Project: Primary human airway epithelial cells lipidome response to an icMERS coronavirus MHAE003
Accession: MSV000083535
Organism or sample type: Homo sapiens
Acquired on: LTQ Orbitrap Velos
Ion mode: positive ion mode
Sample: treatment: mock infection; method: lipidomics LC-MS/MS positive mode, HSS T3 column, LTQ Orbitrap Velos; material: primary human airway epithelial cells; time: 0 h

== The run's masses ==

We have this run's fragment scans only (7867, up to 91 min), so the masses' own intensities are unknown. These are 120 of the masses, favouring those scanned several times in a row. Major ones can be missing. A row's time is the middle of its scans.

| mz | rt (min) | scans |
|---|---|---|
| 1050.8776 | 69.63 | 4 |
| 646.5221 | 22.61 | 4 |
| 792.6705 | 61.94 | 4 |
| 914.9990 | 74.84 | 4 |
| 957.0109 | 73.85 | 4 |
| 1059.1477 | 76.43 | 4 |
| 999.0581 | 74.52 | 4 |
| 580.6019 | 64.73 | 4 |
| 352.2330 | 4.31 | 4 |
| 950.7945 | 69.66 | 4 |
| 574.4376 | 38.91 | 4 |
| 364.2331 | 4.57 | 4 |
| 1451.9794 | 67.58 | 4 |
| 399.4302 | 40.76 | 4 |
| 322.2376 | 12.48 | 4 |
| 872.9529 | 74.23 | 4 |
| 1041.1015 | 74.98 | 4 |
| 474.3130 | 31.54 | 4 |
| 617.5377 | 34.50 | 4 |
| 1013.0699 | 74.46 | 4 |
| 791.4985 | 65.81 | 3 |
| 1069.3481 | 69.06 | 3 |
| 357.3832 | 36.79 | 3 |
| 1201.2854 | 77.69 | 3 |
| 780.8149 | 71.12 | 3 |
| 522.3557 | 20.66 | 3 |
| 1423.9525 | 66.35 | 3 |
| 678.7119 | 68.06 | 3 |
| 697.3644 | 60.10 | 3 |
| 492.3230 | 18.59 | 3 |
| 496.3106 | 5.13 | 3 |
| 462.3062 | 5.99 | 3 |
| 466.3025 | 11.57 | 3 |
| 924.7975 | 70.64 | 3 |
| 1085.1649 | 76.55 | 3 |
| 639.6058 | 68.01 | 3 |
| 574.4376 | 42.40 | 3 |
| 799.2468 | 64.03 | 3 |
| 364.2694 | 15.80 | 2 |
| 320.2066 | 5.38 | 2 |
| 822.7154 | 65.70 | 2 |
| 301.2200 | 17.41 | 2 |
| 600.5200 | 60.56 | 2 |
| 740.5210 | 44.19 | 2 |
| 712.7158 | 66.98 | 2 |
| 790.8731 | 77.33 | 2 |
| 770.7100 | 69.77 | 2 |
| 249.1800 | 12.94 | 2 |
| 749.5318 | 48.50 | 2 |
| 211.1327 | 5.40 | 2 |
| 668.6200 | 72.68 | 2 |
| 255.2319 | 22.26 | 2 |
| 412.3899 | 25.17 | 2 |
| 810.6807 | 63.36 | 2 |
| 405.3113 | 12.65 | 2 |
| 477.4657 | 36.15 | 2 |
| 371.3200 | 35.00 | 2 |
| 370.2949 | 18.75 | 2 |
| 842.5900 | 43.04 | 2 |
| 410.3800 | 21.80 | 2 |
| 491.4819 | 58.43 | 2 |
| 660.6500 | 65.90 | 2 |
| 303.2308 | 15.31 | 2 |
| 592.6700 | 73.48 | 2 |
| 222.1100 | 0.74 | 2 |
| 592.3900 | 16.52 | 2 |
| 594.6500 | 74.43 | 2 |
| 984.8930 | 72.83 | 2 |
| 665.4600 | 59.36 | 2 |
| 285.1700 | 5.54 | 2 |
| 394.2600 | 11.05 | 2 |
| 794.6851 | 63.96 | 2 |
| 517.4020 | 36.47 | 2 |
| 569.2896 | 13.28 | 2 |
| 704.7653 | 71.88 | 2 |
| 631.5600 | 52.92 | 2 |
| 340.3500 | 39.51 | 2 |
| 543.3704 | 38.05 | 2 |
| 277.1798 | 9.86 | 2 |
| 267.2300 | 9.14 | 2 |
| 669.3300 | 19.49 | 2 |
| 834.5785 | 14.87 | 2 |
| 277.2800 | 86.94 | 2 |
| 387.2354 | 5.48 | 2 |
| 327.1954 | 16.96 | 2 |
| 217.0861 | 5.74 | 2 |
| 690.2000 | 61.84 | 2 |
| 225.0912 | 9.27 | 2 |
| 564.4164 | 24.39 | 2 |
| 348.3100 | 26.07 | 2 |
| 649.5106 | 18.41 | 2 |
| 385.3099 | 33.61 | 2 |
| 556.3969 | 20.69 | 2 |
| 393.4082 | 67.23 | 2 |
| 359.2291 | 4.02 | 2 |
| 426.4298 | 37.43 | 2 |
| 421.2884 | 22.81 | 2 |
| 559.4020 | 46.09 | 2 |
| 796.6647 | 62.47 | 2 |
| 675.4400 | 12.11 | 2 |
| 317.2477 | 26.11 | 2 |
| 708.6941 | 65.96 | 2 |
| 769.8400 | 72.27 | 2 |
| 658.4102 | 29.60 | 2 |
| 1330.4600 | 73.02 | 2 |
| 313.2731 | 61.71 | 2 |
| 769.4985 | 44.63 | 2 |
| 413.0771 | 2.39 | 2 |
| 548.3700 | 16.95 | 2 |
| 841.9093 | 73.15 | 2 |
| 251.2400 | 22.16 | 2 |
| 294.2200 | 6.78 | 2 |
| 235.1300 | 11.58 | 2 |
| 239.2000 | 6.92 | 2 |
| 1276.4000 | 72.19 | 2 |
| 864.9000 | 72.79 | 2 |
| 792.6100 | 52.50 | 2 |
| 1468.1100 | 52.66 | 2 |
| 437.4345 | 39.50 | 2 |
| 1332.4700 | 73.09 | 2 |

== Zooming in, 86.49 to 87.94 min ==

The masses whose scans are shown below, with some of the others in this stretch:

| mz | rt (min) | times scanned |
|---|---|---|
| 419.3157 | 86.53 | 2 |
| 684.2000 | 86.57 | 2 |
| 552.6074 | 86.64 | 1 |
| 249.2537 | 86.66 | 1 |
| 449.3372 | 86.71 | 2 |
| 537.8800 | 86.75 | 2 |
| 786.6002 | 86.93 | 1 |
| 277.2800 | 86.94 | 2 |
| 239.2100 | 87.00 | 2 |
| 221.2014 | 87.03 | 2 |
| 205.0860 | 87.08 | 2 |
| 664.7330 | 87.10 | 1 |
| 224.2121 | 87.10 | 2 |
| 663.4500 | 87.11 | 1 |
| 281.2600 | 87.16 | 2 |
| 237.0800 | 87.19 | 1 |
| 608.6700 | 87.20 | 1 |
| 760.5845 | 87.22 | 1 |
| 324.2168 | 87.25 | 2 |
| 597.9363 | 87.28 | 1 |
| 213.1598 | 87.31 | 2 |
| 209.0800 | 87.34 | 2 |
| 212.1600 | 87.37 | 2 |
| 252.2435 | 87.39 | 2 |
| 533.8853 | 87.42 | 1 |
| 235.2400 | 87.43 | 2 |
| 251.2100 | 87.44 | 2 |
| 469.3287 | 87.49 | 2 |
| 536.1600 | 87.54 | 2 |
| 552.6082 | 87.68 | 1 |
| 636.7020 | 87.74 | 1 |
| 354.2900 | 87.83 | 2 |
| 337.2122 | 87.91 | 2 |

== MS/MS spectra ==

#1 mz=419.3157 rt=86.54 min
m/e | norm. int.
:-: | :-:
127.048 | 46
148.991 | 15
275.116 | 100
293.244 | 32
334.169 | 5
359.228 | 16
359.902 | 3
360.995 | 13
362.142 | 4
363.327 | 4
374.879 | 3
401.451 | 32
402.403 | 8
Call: Ion formula probably C26H43O4+. This scan alone may not settle the call. Some main peaks are unassigned, so the spectrum may be mixed.

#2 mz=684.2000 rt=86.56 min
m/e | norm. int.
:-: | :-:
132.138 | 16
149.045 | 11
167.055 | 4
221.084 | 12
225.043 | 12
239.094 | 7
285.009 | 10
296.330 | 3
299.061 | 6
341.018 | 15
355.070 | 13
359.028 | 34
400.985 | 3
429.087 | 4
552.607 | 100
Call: Reads as siloxane background ion. Confidence 0.95.

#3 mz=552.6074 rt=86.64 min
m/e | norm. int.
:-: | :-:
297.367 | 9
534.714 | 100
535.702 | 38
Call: Reads as inorganic or metal-containing ion. Confidence 0.80.

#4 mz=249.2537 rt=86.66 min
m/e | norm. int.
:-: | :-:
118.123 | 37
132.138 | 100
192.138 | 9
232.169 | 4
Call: By mass alone: 132.138 C7H18NO+, 118.123 C6H16NO+. No confident formula. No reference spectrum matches.

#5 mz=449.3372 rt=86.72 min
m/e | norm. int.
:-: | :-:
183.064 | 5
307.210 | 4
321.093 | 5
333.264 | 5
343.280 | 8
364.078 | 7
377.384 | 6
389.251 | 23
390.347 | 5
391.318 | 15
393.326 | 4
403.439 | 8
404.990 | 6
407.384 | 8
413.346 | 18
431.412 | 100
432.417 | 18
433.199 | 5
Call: Ion formula probably C26H45N2O4+. This scan alone may not settle the call. Some main peaks are unassigned, so the spectrum may be mixed.

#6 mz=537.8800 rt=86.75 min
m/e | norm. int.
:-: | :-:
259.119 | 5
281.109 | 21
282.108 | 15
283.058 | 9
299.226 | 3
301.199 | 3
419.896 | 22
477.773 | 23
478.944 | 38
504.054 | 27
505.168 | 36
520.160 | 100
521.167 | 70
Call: Reads as inorganic or metal-containing ion. This scan alone may not settle the call. Confidence 0.78.

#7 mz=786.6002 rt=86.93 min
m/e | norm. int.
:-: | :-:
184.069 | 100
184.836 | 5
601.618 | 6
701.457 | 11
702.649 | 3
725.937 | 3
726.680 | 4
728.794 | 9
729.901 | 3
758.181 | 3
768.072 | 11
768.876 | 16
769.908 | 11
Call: Ion formula probably C44H85NO8P+.

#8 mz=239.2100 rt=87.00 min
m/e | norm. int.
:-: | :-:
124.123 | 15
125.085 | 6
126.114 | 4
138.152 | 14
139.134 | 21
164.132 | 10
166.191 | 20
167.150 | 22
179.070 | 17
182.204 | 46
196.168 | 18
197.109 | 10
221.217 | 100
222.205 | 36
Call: Ion formula C14H27N2O+; adduct and structure open. This scan alone may not settle the call. Some main peaks are unassigned, so the spectrum may be mixed.

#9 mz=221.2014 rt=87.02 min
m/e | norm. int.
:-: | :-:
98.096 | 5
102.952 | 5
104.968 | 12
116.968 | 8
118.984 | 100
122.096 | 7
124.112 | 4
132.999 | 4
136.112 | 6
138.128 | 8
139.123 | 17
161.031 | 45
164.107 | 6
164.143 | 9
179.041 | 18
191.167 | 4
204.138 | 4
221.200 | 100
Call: Ion formula probably C14H25N2+. Another ion of the same compound would help confirm this.

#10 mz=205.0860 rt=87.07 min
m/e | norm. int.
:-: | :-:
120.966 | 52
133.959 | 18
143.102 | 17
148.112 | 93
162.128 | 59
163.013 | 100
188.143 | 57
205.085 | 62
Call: No confident formula. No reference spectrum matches.

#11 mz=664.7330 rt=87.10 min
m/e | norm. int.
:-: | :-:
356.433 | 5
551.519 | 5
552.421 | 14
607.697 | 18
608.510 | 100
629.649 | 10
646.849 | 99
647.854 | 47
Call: Reads as inorganic or metal-containing ion. This scan alone may not settle the call. Confidence 0.78.

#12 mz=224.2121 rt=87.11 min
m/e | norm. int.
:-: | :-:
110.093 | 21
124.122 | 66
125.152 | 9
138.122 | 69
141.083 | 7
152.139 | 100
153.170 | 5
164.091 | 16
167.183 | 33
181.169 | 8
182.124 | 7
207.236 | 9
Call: Ion formula C13H26N3+; adduct and structure open. This scan alone may not settle the call. Some main peaks are unassigned, so the spectrum may be mixed.

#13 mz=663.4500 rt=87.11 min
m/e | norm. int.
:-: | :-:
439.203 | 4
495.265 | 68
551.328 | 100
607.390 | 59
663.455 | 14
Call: [M+H]+ of C42H63O4P, probably Tris(2,4-di-tert-butylphenyl)phosphate, CC(C)(C)c1ccc(OP(=O)(Oc2ccc(C(C)(C)C)cc2C(C)(C)C)Oc2ccc(C(C)(C)C)cc2C(C)(C)C)c(C(C)(C)C)c1. Confidence 0.80.
Annotated peaks: 663.455 C42H64O4P+ (precursor); 607.390 C38H56O4P+ (loss of C4H8); 551.328 C34H48O4P+; 495.265 C30H40O4P+; 439.203 C26H32O4P+
Structure candidates for C42H63O4P [M+H]+, most likely first: 0.80 Tris(2,4-di-tert-butylphenyl)phosphate, CC(C)(C)c1ccc(OP(=O)(Oc2ccc(C(C)(C)C)cc2C(C)(C)C)Oc2ccc(C(C)(C)C)cc2C(C)(C)C)c(C(C)(C)C)c1; 0.04 tris(3,5-ditert-butylphenyl) phosphate, CC(C)(C)c1cc(OP(=O)(Oc2cc(C(C)(C)C)cc(C(C)(C)C)c2)Oc2cc(C(C)(C)C)cc(C(C)(C)C)c2)cc(C(C)(C)C)c1; 0.16 other

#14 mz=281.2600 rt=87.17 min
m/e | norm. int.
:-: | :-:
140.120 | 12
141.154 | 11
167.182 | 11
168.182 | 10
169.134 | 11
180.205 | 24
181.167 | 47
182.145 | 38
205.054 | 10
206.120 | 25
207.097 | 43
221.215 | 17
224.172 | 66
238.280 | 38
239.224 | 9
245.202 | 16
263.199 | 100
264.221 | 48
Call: Ion formula probably C17H33N2O+. This scan alone may not settle the call. Some main peaks are unassigned, so the spectrum may be mixed.

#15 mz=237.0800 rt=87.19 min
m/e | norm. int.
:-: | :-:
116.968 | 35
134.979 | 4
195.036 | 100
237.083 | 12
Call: Reads as inorganic or metal-containing ion. Confidence 0.93.

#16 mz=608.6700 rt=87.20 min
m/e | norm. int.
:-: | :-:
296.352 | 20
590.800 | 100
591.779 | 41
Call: Ion formula probably C41H86NO+.

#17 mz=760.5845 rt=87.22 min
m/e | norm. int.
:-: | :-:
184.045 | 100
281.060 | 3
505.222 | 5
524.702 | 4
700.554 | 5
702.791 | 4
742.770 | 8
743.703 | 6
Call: Ion formula C42H83NO8P+; adduct and structure open. This scan alone may not settle the call.

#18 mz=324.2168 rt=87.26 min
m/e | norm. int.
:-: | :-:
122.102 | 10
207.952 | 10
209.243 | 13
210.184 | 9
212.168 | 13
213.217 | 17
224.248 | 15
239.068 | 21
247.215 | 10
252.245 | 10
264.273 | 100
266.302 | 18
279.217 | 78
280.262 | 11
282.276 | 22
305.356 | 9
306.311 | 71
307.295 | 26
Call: Ion formula probably C18H30NO4+. Some main peaks are unassigned, so the spectrum may be mixed.

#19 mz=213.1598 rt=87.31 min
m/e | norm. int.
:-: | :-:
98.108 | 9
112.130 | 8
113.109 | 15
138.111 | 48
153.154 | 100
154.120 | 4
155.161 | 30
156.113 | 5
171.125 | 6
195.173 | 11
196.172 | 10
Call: Ion formula C11H21N2O2+; adduct and structure open. This scan alone may not settle the call. Some main peaks are unassigned, so the spectrum may be mixed.

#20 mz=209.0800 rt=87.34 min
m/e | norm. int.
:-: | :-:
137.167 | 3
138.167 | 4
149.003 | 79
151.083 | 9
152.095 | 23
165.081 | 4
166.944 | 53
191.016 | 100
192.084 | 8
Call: Ion formula probably C11H13O4+. This scan alone may not settle the call. Some main peaks are unassigned, so the spectrum may be mixed.

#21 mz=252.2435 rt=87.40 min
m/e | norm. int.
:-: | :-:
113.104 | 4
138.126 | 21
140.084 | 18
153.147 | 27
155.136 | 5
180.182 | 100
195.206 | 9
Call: Ion formula C15H30N3+; adduct and structure open. This scan alone may not settle the call. Some main peaks are unassigned, so the spectrum may be mixed.

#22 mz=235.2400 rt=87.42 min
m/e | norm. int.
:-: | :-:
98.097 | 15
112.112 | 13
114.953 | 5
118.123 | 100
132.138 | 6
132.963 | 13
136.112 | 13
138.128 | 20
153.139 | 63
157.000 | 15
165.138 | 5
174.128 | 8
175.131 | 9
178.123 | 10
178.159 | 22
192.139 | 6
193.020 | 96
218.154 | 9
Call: Possibly a dimer of the ion at 118.123. By mass alone: 132.138 C7H18NO+, 118.123 C6H16NO+. No confident formula. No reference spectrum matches.

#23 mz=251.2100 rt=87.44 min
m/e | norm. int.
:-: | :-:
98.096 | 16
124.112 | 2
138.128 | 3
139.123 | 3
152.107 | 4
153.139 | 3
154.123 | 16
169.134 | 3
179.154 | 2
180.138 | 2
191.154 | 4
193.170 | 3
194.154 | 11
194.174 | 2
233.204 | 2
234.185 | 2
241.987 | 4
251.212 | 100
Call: Precursor loses NH3 to 234.185. Ranked ion formulas (unconfirmed): C15H27N2O+ 0.82. If right, neutral C15H26N2O, [M+H]+. Under C15H27N2O+: assigned ions: 234.185 C15H24NO+, 194.154 C12H20NO+, 193.170 C12H21N2+, 191.154 C12H19N2+, 180.138 C11H18NO+, 179.154 C11H19N2+, 169.134 C9H17N2O+, 154.123 C9H16NO+, 153.139 C9H17N2+, 152.107 C9H14NO+, 139.123 C8H15N2+, 138.128 C9H16N+, 124.112 C8H14N+, 98.096 C6H12N+. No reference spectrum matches.

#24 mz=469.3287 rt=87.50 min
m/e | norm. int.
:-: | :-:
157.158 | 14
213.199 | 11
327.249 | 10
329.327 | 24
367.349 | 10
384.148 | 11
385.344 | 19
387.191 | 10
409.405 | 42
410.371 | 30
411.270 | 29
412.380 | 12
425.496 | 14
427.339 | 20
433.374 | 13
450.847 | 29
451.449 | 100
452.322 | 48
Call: Ion formula probably C28H46NaO4+. This scan alone may not settle the call.

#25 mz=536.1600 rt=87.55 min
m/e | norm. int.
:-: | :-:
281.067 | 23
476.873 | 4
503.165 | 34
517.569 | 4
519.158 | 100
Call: Ranked ion formulas (unconfirmed): C21H30NO15+ 0.23. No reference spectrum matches.

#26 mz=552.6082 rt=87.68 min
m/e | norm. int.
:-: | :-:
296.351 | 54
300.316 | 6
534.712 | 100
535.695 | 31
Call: Reads as inorganic or metal-containing ion. Confidence 0.80.

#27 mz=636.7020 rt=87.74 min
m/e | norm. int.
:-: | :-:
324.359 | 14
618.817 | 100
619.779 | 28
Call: Ion formula probably C43H90NO+.

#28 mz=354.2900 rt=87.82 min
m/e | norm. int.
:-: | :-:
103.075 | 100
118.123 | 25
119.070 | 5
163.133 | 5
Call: By mass alone: 118.123 C6H16NO+. No confident formula. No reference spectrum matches.

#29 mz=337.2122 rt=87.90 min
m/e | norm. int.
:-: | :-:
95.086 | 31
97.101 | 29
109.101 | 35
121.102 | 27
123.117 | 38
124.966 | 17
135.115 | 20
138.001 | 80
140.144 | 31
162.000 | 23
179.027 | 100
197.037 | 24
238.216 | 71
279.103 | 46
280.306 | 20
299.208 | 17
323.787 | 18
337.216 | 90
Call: By mass alone: 140.144 C9H18N+, 123.117 C9H15+, 121.102 C9H13+, 109.101 C8H13+, 97.101 C7H13+, 95.086 C7H11+. No confident formula. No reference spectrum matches.

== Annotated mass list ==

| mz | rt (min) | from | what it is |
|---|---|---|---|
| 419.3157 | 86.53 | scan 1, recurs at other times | tentatively C26H43O4+ (the spectrum may be mixed) (perhaps background, or a peak's tail) |
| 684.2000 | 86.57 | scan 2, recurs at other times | probably a siloxane background ion (perhaps background, or a peak's tail) |
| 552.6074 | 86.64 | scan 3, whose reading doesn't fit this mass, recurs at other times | not assigned (perhaps background, or a peak's tail) |
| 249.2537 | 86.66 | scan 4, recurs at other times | not assigned (perhaps background, or a peak's tail) |
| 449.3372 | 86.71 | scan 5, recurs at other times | tentatively C26H45N2O4+ (the spectrum may be mixed) (perhaps background, or a peak's tail) |
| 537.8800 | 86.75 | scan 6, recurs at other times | probably an inorganic or metal-containing ion (perhaps background, or a peak's tail) |
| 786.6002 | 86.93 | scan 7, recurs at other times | tentatively C44H85NO8P+ (perhaps background, or a peak's tail) |
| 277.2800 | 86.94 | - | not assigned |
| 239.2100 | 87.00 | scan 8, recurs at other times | probably C14H27N2O+ (the spectrum may be mixed) (perhaps background, or a peak's tail) |
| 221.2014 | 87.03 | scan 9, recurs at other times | tentatively C14H25N2+ (perhaps background, or a peak's tail) |
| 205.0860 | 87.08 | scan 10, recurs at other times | not assigned (perhaps background, or a peak's tail) |
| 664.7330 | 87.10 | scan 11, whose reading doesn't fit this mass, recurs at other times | not assigned (perhaps background, or a peak's tail) |
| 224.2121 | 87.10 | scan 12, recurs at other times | probably C13H26N3+ (the spectrum may be mixed) (perhaps background, or a peak's tail) |
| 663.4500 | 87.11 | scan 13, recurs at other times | likely Tris(2,4-di-tert-butylphenyl)phosphate, C42H63O4P [M+H]+, usually a lab contaminant (perhaps background, or a peak's tail) |
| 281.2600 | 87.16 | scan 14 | tentatively C17H33N2O+ (the spectrum may be mixed) |
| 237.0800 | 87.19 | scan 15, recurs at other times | probably an inorganic or metal-containing ion (perhaps background, or a peak's tail) |
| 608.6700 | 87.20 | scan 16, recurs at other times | tentatively C41H86NO+ (perhaps background, or a peak's tail) |
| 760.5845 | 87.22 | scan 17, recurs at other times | probably C42H83NO8P+ (perhaps background, or a peak's tail) |
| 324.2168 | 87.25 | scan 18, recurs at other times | tentatively C18H30NO4+ (the spectrum may be mixed) (perhaps background, or a peak's tail) |
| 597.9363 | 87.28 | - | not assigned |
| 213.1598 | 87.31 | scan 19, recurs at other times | probably C11H21N2O2+ (the spectrum may be mixed) (perhaps background, or a peak's tail) |
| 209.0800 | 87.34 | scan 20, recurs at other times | tentatively C11H13O4+ (the spectrum may be mixed) (perhaps background, or a peak's tail) |
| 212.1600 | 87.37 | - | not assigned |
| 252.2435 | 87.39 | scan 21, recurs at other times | probably C15H30N3+ (the spectrum may be mixed) (perhaps background, or a peak's tail) |
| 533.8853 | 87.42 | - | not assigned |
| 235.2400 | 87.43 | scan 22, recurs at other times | not assigned (perhaps background, or a peak's tail) |
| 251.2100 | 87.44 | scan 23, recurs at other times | not assigned (perhaps background, or a peak's tail) |
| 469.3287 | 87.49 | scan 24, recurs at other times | tentatively C28H46NaO4+ (perhaps background, or a peak's tail) |
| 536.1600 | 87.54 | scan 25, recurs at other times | not assigned (perhaps background, or a peak's tail) |
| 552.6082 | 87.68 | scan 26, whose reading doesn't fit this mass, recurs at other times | not assigned (perhaps background, or a peak's tail) |
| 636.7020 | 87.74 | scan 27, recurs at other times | tentatively C43H90NO+ (perhaps background, or a peak's tail) |
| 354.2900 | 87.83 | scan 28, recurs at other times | not assigned (perhaps background, or a peak's tail) |
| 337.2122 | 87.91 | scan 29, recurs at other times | not assigned (perhaps background, or a peak's tail) |